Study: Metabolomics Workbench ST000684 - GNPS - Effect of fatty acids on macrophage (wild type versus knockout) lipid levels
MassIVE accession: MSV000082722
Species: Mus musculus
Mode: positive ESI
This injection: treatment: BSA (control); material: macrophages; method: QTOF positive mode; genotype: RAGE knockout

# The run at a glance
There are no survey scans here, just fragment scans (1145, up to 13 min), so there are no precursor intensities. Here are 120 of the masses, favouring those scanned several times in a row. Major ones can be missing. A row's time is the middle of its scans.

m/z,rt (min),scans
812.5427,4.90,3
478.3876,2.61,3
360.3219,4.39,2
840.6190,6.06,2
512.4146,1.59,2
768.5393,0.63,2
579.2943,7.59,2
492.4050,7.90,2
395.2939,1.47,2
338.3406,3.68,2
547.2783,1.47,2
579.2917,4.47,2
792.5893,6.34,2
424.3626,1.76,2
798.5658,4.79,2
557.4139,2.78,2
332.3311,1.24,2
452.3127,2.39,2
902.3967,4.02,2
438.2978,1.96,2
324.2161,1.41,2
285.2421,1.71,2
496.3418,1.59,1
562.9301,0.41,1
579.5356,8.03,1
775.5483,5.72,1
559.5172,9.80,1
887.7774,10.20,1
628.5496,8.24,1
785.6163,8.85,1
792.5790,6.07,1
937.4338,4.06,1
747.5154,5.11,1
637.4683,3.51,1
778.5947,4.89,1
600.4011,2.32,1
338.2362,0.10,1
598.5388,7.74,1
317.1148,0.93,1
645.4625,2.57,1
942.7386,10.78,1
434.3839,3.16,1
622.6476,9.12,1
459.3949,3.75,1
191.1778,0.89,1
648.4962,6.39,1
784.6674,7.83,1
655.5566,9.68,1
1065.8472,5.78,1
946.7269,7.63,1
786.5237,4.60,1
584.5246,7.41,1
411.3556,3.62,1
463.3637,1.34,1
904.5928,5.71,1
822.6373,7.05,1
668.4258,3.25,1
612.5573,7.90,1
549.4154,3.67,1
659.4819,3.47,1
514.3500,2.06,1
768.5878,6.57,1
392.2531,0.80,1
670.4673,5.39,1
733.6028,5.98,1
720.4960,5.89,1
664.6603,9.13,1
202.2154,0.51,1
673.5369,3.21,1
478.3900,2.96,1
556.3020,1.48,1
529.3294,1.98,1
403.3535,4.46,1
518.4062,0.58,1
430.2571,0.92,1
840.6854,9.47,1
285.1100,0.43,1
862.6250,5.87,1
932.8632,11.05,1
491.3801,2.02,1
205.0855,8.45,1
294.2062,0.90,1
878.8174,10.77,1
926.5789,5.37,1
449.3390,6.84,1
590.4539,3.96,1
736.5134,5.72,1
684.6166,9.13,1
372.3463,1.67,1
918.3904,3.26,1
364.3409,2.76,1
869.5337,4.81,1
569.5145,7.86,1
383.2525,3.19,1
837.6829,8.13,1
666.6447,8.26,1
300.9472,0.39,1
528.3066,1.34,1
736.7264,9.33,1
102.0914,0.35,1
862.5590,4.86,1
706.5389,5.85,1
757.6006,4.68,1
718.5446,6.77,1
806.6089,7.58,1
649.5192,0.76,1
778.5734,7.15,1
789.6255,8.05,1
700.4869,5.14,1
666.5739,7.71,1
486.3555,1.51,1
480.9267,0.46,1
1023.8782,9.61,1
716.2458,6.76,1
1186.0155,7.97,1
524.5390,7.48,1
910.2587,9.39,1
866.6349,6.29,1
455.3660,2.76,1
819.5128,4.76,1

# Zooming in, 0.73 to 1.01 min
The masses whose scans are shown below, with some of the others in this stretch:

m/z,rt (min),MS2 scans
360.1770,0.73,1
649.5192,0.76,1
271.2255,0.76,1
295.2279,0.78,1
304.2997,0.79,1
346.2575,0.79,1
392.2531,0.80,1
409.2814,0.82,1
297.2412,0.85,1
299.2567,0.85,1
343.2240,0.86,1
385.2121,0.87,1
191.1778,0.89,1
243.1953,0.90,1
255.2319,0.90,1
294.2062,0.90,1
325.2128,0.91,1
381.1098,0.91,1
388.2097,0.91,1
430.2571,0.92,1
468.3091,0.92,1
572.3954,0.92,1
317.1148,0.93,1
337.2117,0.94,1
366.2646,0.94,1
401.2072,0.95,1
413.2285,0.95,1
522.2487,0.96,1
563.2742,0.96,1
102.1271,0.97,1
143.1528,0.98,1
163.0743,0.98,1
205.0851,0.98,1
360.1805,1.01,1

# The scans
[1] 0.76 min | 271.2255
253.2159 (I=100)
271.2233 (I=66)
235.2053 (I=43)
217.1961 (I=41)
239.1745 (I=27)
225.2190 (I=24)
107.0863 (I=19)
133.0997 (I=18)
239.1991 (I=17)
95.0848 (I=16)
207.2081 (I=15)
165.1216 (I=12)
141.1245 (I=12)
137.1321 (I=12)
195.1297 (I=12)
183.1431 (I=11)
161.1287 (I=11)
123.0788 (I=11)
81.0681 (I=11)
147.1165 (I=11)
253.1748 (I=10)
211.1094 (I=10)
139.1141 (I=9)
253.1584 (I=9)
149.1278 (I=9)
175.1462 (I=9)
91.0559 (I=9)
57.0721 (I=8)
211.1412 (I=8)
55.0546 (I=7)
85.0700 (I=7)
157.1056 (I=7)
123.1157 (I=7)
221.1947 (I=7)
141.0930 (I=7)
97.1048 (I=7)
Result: Neutral losses: CH4O to 239.1991, CH2O2 to 225.2190, CH2O2 + H2O to 207.2081. Small ions: 137.1321 C10H17+, 123.1157 C9H15+, 95.0848 C7H11+, 55.0546 C4H7+. No formula scored well. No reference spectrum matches.

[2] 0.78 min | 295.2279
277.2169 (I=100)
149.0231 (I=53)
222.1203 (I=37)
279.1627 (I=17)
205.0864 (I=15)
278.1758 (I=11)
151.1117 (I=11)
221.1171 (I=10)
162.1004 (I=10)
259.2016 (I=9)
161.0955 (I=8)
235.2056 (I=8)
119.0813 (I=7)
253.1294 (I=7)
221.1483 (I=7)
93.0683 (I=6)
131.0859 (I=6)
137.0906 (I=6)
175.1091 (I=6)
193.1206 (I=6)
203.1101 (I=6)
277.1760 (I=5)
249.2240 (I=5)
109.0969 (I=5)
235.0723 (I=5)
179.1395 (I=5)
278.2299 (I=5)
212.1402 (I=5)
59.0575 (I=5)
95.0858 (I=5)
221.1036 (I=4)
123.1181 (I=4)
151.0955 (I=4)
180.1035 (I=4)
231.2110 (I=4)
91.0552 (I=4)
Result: Neutral losses: H2O to 277.2169. Small ions: 151.1117 C10H15O+. No formula scored well. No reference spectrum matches.

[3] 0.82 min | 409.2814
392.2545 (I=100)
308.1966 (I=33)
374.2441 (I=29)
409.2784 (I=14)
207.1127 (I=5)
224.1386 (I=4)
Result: Tentative composition C21H37N4O4+. (p = 0.89).
Peak formulas, by exact mass: 207.1127 = C11H15N2O2+; 308.1966 = C16H26N3O3+ (C5H11NO lost); 374.2441 = C21H32N3O3+ (H2O + NH3 lost); 392.2545 = C21H34N3O4+ (NH3 lost); 409.2784 = C21H37N4O4+ (precursor)
Structure candidates for C21H33N3O4 [M+NH4]+, most likely first: CC(C)(C)C(=O)Nc1cc(NC(=O)C(C)(C)C)c(O)c(NC(=O)C(C)(C)C)c1 (in silico), p=0.17; none of these, p=0.83

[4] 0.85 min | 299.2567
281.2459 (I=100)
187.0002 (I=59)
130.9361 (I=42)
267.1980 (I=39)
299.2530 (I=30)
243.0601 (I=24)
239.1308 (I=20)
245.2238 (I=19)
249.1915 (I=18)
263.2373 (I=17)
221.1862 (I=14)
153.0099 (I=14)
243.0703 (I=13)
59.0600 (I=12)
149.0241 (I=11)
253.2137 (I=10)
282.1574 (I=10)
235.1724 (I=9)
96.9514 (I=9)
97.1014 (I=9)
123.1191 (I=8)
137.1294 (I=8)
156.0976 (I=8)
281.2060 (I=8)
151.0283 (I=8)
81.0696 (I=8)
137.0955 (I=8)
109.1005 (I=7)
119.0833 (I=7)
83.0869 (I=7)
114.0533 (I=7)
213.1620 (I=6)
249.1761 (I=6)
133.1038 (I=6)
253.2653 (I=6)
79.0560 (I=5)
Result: Tentative composition C18H35O3+.

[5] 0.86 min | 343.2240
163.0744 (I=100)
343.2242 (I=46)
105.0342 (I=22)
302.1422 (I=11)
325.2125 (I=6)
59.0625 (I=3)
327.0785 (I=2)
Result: [M+Na]+ of C20H32O3, probably Grindelic acid, CC1=CCC2C(C)(C)CCCC2(C)C12CCC(C)(CC(=O)O)O2. This scan alone may not settle the call. (p = 0.78).
Peak formulas, by exact mass: 163.0744 = C10H11O2+ (C10H21NaO lost); 325.2125 = C20H30NaO2+ (H2O lost); 343.2242 = C20H32NaO3+ (precursor)
Structure candidates for C20H32O3 [M+Na]+, most likely first: Grindelic acid, CC1=CCC2C(C)(C)CCCC2(C)C12CCC(C)(CC(=O)O)O2, p=0.78; none of these, p=0.22

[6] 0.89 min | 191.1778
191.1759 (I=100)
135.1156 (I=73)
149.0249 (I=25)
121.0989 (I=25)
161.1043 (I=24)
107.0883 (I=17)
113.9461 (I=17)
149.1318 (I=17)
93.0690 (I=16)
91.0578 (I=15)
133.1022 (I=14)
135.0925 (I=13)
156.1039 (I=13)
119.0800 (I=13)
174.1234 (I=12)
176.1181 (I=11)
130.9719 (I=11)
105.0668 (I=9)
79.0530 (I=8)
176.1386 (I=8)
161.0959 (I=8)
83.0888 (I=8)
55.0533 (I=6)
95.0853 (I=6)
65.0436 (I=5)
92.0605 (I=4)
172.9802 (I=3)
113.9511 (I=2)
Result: Neutral losses: C4H8 to 135.1156. Small ions: 149.1318 C11H17+, 135.1156 C10H15+, 95.0853 C7H11+, 93.0690 C7H9+, 55.0533 C4H7+. No formula scored well. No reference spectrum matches.

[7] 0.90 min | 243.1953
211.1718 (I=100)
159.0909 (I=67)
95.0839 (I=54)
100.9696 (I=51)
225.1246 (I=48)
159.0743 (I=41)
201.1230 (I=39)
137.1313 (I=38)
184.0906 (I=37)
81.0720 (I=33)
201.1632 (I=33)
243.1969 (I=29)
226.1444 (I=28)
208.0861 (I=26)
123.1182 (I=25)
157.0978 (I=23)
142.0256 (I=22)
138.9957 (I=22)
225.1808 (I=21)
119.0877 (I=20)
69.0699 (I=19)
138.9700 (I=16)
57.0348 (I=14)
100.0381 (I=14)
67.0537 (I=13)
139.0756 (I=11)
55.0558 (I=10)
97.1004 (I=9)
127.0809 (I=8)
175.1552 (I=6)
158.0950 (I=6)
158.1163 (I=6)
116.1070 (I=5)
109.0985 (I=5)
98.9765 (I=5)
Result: Small ions: 137.1313 C10H17+, 97.1004 C7H13+, 69.0699 C5H9+, 67.0537 C5H7+. No formula scored well. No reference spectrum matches.

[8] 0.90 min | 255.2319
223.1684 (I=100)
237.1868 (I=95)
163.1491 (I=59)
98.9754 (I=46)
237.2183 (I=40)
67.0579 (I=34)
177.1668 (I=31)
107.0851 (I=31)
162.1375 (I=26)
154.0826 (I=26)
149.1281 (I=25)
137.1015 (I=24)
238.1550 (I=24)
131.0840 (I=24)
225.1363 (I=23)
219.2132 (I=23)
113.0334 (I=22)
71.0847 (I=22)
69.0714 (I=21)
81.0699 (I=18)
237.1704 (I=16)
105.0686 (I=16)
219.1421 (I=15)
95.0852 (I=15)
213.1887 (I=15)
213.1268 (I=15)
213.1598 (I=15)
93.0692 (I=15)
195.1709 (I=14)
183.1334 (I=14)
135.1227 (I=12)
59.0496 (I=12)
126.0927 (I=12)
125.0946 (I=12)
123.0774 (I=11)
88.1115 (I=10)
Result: The ion is C16H31O2+.

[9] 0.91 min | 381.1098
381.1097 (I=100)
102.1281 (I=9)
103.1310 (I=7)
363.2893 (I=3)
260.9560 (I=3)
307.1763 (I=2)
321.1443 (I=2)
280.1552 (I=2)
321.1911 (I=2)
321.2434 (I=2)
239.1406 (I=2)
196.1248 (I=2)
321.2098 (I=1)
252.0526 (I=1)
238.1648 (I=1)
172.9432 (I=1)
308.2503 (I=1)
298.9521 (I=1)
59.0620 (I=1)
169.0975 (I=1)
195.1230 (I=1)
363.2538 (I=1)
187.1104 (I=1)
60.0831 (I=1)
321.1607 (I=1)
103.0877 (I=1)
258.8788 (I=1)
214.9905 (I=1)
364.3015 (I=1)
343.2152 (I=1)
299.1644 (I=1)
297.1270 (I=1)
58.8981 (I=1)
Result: Tentative composition C20H22KO5+. This ion alone may not settle the call.

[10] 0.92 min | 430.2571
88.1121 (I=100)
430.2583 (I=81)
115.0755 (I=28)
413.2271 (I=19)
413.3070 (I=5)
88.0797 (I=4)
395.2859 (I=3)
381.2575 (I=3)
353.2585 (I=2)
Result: Small ions: 115.0755 C6H11O2+, 88.1121 C5H14N+. No formula scored well. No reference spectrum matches.

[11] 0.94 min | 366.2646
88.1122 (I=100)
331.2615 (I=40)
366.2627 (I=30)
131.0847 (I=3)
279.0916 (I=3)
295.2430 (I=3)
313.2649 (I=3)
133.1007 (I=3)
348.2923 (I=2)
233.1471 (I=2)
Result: Tentative composition C21H36NO4+. This scan alone may not settle the call. (p = 0.80).
Peak formulas, by exact mass: 88.1122 = C5H14N+; 366.2627 = C21H36NO4+ (precursor)

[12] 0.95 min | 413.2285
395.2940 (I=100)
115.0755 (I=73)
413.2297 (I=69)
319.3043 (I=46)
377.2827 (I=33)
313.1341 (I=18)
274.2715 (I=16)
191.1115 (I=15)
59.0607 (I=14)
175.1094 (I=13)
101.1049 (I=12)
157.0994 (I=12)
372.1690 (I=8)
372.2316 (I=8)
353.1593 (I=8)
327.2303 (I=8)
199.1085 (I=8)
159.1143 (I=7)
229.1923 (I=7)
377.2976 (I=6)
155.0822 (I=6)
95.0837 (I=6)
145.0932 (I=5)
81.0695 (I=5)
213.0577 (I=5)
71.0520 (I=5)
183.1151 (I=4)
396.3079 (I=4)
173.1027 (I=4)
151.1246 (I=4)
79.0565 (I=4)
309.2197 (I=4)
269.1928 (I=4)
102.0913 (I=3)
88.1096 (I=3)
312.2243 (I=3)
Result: Small ions: 115.0755 C6H11O2+, 59.0607 C2H7N2+. No formula scored well. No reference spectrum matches.

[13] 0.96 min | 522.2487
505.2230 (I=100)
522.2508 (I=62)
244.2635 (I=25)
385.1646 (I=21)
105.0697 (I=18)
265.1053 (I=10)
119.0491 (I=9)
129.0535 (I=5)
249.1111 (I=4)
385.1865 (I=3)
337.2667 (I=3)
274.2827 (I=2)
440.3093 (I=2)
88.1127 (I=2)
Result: Candidate ion formulas, none certain: C30H36NO7+ 0.64. If C30H36NO7+: assigned ions: 505.2230 C30H33O7+, 385.1646 C22H25O6+, 265.1053 C14H17O5+, 249.1111 C14H17O4+, 129.0535 C6H9O3+, 119.0491 C8H7O+, 105.0697 C8H9+. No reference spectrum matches.

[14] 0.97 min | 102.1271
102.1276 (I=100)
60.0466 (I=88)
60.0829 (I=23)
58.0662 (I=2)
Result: Tentative composition C6H16N+.

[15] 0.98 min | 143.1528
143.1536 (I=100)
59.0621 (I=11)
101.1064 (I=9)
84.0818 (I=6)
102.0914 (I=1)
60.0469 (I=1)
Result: Ion C8H19N2+, likely [M+H]+ of C8H18N2; structure open.

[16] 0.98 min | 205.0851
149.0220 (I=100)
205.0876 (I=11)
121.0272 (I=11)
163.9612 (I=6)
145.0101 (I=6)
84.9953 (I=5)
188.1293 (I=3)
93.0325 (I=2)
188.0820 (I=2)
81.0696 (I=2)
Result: [M+H-H2O]+ of C12H14O4; best candidate, uncertain: Monobutyl phthalate, CCCCOC(=O)c1ccccc1C(=O)O. (p = 0.55).
Peak formulas, by exact mass: 121.0272 = C7H5O2+ (C5H8O lost); 149.0220 = C8H5O3+ (C4H8 lost); 205.0876 = C12H13O3+ (precursor)
Structure candidates for C12H14O4 [M+H-H2O]+, most likely first: Monobutyl phthalate, CCCCOC(=O)c1ccccc1C(=O)O, p=0.55; none of these, p=0.45

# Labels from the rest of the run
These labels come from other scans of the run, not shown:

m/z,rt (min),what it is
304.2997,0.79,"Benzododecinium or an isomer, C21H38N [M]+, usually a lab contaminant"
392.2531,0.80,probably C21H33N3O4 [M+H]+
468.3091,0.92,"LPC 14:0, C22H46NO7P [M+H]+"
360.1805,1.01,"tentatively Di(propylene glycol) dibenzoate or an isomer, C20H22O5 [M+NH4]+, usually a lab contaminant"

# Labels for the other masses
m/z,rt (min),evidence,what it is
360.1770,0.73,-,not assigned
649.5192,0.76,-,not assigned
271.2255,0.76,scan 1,not assigned
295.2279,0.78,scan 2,not assigned
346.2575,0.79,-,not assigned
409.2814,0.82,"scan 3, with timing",probably [M+NH4]+ of the molecule that gives 392.2531 (C21H33N3O4)
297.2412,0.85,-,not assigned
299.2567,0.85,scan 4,tentatively C18H35O3+
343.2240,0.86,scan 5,"likely Grindelic acid, C20H32O3 [M+Na]+"
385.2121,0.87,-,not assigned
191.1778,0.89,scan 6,not assigned
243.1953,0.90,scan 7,not assigned
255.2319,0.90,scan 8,probably C16H31O2+
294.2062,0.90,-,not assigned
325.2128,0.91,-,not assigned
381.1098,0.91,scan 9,tentatively C20H22KO5+
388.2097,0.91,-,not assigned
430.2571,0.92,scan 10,not assigned
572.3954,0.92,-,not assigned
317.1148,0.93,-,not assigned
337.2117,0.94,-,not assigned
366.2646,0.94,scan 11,tentatively C21H36NO4+
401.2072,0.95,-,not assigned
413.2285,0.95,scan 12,not assigned
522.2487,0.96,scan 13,not assigned
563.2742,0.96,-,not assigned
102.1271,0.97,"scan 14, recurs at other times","tentatively C6H16N+ (perhaps background, or a peak's tail)"
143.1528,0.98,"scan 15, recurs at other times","probably C8H18N2 [M+H]+ (perhaps background, or a peak's tail)"
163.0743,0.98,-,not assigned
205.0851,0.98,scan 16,"tentatively Monobutyl phthalate, C12H14O4 [M+H-H2O]+, usually a lab contaminant"

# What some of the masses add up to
- At 0.80 min, 2 masses probably come from one molecule, C21H33N3O4: 392.2531 [M+H]+ and 409.2814 [M+NH4]+.